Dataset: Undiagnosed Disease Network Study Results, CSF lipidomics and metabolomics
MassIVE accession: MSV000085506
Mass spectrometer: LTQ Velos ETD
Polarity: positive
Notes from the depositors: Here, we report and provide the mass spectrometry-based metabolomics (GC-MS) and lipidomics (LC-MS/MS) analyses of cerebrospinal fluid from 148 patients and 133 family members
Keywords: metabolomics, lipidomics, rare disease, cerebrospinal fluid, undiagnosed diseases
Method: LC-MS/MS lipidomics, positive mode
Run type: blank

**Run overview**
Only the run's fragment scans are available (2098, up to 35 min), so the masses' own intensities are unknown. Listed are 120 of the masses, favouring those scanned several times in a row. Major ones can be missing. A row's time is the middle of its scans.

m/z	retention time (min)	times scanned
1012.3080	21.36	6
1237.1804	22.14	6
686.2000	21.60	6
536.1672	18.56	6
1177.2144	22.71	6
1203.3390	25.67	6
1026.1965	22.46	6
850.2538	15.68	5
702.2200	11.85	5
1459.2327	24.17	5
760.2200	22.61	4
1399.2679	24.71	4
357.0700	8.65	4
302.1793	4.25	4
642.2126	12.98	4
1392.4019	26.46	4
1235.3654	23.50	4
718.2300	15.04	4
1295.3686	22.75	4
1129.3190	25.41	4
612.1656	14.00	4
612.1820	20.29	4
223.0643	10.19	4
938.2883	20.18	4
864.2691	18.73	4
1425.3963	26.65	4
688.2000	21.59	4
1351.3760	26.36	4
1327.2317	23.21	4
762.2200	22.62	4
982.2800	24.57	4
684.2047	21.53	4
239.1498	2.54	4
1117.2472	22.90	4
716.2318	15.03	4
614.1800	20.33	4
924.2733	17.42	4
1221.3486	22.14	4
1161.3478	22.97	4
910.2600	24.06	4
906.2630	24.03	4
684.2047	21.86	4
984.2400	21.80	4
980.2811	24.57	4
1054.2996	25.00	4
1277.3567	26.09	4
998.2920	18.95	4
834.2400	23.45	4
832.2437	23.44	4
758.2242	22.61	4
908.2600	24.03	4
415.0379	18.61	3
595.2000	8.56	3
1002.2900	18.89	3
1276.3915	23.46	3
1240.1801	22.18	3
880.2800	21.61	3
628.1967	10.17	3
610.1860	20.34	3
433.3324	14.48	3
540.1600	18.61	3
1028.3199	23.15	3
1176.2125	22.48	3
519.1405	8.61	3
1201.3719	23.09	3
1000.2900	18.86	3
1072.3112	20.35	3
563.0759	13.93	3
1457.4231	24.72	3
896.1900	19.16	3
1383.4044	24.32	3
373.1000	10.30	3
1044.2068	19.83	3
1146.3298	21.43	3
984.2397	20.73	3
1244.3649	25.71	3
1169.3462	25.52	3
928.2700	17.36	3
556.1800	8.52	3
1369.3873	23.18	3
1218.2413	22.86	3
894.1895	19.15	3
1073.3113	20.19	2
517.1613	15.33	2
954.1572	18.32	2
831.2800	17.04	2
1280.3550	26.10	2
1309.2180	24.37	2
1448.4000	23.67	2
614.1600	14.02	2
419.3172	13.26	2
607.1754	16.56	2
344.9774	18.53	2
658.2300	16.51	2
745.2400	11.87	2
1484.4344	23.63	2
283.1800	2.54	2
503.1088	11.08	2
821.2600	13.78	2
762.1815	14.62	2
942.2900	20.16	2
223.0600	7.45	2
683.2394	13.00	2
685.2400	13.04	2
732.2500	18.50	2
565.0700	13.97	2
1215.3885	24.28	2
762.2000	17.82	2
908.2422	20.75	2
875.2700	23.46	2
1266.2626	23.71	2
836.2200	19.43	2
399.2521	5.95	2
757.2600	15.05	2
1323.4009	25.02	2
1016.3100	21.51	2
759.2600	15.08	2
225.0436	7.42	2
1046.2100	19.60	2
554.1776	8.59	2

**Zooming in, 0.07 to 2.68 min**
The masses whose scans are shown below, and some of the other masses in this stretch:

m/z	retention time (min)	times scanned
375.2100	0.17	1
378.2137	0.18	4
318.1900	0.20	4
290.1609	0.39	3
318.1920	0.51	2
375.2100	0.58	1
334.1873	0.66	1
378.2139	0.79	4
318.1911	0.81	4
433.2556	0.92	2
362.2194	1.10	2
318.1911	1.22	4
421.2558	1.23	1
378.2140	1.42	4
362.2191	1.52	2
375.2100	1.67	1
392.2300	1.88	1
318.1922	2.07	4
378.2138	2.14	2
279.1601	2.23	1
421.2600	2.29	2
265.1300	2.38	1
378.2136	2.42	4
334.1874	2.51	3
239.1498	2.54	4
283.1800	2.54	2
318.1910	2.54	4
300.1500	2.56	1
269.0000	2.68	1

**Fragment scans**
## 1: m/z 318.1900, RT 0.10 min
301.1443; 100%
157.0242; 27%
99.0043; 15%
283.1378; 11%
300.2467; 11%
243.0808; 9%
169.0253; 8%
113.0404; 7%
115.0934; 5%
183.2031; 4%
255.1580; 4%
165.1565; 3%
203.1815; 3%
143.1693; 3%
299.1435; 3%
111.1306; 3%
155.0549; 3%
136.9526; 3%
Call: Ion formula C15H28NO6+; adduct and structure open. A better scan would help confirm this. Some main peaks are unassigned, so the spectrum may be mixed.

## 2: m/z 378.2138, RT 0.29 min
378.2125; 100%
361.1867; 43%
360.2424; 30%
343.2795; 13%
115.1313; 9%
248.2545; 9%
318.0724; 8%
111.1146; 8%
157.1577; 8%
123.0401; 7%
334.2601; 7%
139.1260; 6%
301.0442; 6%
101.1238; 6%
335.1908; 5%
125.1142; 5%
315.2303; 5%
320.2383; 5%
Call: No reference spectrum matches. No formula scored well. Precursor loses NH3 to 361.1867.

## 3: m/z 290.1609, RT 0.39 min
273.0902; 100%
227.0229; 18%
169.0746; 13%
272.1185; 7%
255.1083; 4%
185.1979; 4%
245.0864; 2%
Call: Ion formula C13H24NO6+; adduct and structure open. A better scan would help confirm this. Some main peaks are unassigned, so the spectrum may be mixed.

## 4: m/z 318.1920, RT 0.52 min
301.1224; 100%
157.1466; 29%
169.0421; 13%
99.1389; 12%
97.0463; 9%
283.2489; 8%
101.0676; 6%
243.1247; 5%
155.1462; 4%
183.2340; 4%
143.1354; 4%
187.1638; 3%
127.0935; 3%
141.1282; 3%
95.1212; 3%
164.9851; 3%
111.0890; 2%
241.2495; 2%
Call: Ion formula C15H28NO6+; adduct and structure open. A better scan would help confirm this. Some main peaks are unassigned, so the spectrum may be mixed.

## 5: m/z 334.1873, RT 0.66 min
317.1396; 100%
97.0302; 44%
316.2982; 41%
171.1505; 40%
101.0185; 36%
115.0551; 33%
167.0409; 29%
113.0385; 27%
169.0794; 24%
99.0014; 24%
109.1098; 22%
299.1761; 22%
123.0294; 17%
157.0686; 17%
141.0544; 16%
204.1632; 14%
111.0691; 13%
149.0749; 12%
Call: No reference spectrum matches. No formula scored well. Fragments with one fitting formula: 171.1505 C9H19N2O+, 115.0551 C9H7+, 113.0385 C9H5+.

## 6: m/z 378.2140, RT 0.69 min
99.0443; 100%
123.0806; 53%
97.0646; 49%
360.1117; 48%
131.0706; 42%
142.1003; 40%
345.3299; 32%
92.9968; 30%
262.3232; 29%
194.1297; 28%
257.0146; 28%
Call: Best ion formula, uncertain: C17H32NO8+. A better scan would help confirm this. Estimated probability 0.70.
Peak assignments: 97.0646 C6H9O+ | 99.0443 C5H7O2+ | 123.0806 C8H11O+ | 131.0706 C6H11O3+

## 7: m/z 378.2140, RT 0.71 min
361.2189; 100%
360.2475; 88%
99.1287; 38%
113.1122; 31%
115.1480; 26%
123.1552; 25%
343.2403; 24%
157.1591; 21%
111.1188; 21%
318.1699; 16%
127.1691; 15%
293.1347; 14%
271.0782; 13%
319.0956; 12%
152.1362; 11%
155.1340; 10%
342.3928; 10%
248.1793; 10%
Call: Best ion formula, uncertain: C17H32NO8+. A better scan would help confirm this. Some main peaks are unassigned, so the spectrum may be mixed.

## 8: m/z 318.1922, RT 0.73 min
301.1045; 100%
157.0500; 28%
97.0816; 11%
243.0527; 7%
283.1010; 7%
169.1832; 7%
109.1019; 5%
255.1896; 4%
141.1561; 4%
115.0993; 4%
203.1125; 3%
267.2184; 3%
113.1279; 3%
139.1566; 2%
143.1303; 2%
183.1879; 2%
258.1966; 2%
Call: Ion formula C15H28NO6+; adduct and structure open. A better scan would help confirm this. Some main peaks are unassigned, so the spectrum may be mixed.

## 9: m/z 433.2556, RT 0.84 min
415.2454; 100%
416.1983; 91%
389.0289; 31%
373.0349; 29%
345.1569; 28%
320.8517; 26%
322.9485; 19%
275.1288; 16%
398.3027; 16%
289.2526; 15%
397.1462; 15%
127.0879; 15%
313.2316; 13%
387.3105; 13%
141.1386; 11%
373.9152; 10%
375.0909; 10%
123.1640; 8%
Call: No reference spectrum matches. No formula scored well. Precursor loses H2O to 415.2454. Fragments with one fitting formula: 141.1386 C8H17N2+, 127.0879 C6H11N2O+.

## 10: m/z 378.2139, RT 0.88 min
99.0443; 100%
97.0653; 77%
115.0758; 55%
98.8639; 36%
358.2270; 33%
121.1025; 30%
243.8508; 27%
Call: Best ion formula, uncertain: C17H32NO8+. A better scan would help confirm this. Estimated probability 0.58.
Peak assignments: 97.0653 C6H9O+ | 99.0443 C5H7O2+ | 115.0758 C6H11O2+ | 121.1025 C9H13+

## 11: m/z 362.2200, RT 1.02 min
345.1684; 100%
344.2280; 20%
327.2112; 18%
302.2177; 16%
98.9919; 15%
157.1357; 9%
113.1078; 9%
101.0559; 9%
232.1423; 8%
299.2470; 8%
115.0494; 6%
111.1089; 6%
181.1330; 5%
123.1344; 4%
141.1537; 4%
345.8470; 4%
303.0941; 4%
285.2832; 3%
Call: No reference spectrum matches. No formula scored well. Fragments with one fitting formula: 115.0494 C4H7N2O2+, 113.1078 C6H13N2+.

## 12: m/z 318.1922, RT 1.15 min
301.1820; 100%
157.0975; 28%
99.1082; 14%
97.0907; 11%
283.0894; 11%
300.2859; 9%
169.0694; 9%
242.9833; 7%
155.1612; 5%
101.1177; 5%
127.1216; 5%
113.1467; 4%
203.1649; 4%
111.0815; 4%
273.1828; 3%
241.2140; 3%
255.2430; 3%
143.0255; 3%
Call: Ion formula C15H28NO6+; adduct and structure open. A better scan would help confirm this. Some main peaks are unassigned, so the spectrum may be mixed.

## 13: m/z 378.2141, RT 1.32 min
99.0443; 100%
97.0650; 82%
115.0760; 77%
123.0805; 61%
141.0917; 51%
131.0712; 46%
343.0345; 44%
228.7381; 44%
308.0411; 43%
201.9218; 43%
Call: Best ion formula, uncertain: C17H32NO8+. A better scan would help confirm this. Estimated probability 0.70.
Peak assignments: 97.0650 C6H9O+ | 99.0443 C5H7O2+ | 115.0760 C6H11O2+ | 123.0805 C8H11O+ | 131.0712 C6H11O3+ | 141.0917 C8H13O2+

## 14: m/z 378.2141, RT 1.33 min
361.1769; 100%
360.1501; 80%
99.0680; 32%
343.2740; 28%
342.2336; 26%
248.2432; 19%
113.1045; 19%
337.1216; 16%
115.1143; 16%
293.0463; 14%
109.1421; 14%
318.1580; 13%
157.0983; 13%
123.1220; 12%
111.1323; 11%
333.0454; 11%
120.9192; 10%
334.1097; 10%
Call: Best ion formula, uncertain: C17H32NO8+. A better scan would help confirm this.

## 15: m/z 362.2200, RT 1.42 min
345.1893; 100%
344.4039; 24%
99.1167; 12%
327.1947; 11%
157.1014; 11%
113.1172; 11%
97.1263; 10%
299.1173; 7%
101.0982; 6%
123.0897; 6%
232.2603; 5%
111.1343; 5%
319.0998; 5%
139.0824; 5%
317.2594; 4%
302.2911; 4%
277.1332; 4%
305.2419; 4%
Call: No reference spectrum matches. No formula scored well. Fragments with one fitting formula: 157.1014 C12H13+, 99.1167 C7H15+.

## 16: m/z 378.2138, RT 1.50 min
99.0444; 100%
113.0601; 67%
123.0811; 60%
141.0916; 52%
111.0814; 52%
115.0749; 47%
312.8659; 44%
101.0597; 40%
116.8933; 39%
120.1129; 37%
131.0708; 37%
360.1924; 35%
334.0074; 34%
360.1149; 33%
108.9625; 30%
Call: Best ion formula, uncertain: C17H32NO8+. A better scan would help confirm this. Estimated probability 0.67.
Peak assignments: 99.0444 C5H7O2+ | 101.0597 C5H9O2+ | 111.0814 C7H11O+ | 113.0601 C6H9O2+ | 115.0749 C6H11O2+ | 123.0811 C8H11O+ | 131.0708 C6H11O3+ | 141.0916 C8H13O2+

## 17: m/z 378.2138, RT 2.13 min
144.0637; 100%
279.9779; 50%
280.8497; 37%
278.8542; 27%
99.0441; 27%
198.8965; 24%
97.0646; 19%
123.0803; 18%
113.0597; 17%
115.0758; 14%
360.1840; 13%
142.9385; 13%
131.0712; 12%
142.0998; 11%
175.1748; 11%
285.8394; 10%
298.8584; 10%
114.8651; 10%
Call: Best ion formula, uncertain: C17H32NO8+. A better scan would help confirm this.

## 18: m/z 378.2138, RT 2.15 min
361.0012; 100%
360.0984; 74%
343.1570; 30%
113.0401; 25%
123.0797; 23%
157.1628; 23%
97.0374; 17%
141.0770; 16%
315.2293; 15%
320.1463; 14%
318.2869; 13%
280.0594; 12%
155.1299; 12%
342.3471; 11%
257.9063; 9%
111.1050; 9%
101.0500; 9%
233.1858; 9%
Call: Best ion formula, uncertain: C17H32NO8+. A better scan would help confirm this. Some main peaks are unassigned, so the spectrum may be mixed.

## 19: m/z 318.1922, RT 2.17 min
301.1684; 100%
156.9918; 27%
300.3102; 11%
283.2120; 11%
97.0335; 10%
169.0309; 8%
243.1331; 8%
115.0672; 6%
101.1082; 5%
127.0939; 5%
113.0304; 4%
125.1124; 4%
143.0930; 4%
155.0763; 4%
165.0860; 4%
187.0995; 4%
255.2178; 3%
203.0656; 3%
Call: Ion formula C15H28NO6+; adduct and structure open. A better scan would help confirm this.

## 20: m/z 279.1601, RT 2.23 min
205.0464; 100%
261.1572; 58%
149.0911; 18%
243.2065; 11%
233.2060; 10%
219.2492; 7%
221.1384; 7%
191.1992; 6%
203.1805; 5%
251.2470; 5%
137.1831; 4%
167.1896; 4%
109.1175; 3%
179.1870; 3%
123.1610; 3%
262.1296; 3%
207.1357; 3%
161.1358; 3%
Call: Best ion formula, uncertain: C16H23O4+. A better scan would help confirm this. Some main peaks are unassigned, so the spectrum may be mixed.

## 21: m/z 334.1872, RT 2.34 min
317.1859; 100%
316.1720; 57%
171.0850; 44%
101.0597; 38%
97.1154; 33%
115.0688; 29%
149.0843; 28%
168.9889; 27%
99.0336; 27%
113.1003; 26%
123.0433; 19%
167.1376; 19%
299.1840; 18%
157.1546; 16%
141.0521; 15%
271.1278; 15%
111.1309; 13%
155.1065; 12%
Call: Best ion formula, uncertain: C15H28NO7+. A better scan would help confirm this.

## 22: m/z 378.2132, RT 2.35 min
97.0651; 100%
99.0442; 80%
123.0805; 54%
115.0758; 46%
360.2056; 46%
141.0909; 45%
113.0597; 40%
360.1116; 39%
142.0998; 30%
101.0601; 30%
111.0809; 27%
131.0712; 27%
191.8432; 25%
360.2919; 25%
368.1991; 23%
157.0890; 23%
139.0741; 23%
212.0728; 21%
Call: Best ion formula, uncertain: C17H32NO8+. This spectrum alone may not be enough to confirm it. Estimated probability 0.71.
Peak assignments: 97.0651 C6H9O+ | 99.0442 C5H7O2+ | 101.0601 C5H9O2+ | 111.0809 C7H11O+ | 113.0597 C6H9O2+ | 115.0758 C6H11O2+ | 123.0805 C8H11O+ | 131.0712 C6H11O3+ | 141.0909 C8H13O2+

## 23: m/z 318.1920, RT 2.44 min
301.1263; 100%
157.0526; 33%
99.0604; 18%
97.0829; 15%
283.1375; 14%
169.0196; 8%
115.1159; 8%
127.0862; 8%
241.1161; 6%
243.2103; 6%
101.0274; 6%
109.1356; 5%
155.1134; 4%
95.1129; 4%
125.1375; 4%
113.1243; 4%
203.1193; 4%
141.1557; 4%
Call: Ion formula C15H28NO6+; adduct and structure open. A better scan would help confirm this. Some main peaks are unassigned, so the spectrum may be mixed.

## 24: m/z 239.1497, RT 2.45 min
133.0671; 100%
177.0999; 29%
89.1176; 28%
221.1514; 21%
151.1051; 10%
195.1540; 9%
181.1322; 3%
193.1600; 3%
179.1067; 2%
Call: Ion formula C10H23O6+; adduct and structure open. A better scan would help confirm this. Some main peaks are unassigned, so the spectrum may be mixed.

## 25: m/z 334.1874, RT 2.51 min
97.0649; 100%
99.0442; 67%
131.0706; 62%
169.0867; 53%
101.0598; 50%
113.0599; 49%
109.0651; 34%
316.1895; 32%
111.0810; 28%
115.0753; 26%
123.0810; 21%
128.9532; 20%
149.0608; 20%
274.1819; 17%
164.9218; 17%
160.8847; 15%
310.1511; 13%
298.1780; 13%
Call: Ion C15H28NO7+, likely [M+NH4]+ of C15H24O7; structure open. A better scan would help confirm this. Estimated probability 0.75.
Peak assignments: 97.0649 C6H9O+ | 99.0442 C5H7O2+ | 101.0598 C5H9O2+ | 109.0651 C7H9O+ | 111.0810 C7H11O+ | 113.0599 C6H9O2+ | 115.0753 C6H11O2+ | 123.0810 C8H11O+ | 131.0706 C6H11O3+ | 149.0608 C9H9O2+ | 169.0867 C9H13O3+ (C6H15NO4 lost)

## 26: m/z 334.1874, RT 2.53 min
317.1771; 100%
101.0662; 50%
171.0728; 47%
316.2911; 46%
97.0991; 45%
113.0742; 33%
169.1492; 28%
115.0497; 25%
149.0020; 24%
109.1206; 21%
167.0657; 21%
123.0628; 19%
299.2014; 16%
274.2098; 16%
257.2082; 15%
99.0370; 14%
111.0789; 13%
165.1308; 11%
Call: Best ion formula, uncertain: C15H28NO7+. A better scan would help confirm this. Some main peaks are unassigned, so the spectrum may be mixed.

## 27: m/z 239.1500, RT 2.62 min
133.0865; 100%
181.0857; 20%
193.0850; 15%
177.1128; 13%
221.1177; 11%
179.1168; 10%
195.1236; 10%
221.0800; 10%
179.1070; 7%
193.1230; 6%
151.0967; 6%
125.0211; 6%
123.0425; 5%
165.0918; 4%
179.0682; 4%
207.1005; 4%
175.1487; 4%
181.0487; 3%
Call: [M+H]+ of C10H22O6, probably pentaethylene glycol, OCCOCCOCCOCCOCCO. Estimated probability 0.79. Likely class: Organooxygen compounds. A better scan would help confirm this.
Peak assignments: 133.0865 C6H13O3+ (C4H10O3 lost) | 151.0967 C6H15O4+ (C4H8O2 lost) | 177.1128 C8H17O4+ (C2H6O2 lost) | 195.1236 C8H19O5+ (C2H4O lost)
Ranked candidates for C10H22O6 [M+H]+: pentaethylene glycol, OCCOCCOCCOCCOCCO, p=0.79 | something else, p=0.21

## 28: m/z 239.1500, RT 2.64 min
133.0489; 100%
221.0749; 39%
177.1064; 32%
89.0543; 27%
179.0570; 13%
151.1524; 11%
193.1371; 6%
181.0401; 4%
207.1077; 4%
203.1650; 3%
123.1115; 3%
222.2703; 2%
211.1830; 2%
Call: Best ion formula, uncertain: C10H23O6+. A better scan would help confirm this. Some main peaks are unassigned, so the spectrum may be mixed.

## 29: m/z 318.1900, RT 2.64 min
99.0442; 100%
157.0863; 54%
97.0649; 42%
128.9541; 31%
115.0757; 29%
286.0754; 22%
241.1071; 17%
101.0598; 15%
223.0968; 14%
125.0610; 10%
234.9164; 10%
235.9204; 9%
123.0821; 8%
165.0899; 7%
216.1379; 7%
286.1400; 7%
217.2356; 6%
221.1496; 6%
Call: Ion C15H28NO6+, likely [M+NH4]+ of C15H24O6; structure open. A better scan would help confirm this. Estimated probability 0.82.
Peak assignments: 97.0649 C6H9O+ | 99.0442 C5H7O2+ | 101.0598 C5H9O2+ | 115.0757 C6H11O2+ | 125.0610 C7H9O2+ (C8H19NO4 lost) | 157.0863 C8H13O3+ (C7H15NO3 lost) | 165.0899 C10H13O2+ | 216.1379 C14H18NO+ | 223.0968 C12H15O4+ | 241.1071 C12H17O5+

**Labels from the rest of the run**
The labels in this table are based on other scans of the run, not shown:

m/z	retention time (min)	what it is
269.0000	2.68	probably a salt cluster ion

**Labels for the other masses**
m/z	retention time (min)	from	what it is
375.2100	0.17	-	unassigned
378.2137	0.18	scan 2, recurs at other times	unassigned (perhaps background, or a peak's tail)
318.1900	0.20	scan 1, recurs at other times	probably C15H28NO6+ (the spectrum may be mixed) (perhaps background, or a peak's tail)
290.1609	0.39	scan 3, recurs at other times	probably C13H24NO6+ (the spectrum may be mixed) (perhaps background, or a peak's tail)
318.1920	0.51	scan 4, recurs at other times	probably C15H28NO6+ (the spectrum may be mixed) (perhaps background, or a peak's tail)
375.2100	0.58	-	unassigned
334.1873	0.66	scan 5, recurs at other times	unassigned (perhaps background, or a peak's tail)
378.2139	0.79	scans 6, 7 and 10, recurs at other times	tentatively C17H32NO8+ (perhaps background, or a peak's tail)
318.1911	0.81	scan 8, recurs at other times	probably C15H28NO6+ (the spectrum may be mixed) (perhaps background, or a peak's tail)
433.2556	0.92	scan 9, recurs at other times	unassigned (perhaps background, or a peak's tail)
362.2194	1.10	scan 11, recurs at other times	unassigned (perhaps background, or a peak's tail)
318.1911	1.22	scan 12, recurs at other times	probably C15H28NO6+ (the spectrum may be mixed) (perhaps background, or a peak's tail)
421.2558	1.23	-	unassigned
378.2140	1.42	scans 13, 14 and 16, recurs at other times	tentatively C17H32NO8+ (perhaps background, or a peak's tail)
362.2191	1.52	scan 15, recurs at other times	unassigned (perhaps background, or a peak's tail)
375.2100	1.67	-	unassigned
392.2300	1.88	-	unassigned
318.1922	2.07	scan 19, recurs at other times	probably C15H28NO6+ (perhaps background, or a peak's tail)
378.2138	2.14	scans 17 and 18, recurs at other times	tentatively C17H32NO8+ (perhaps background, or a peak's tail)
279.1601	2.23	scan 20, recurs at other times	tentatively C16H23O4+ (the spectrum may be mixed) (perhaps background, or a peak's tail)
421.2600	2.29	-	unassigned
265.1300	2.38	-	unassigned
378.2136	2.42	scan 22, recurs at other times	tentatively C17H32NO8+ (perhaps background, or a peak's tail)
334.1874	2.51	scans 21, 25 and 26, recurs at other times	probably C15H24O7 [M+NH4]+ (perhaps background, or a peak's tail)
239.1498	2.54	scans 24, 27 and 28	likely pentaethylene glycol, C10H22O6 [M+H]+, usually a lab contaminant
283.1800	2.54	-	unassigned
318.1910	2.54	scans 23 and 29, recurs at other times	probably C15H24O6 [M+NH4]+ (perhaps background, or a peak's tail)
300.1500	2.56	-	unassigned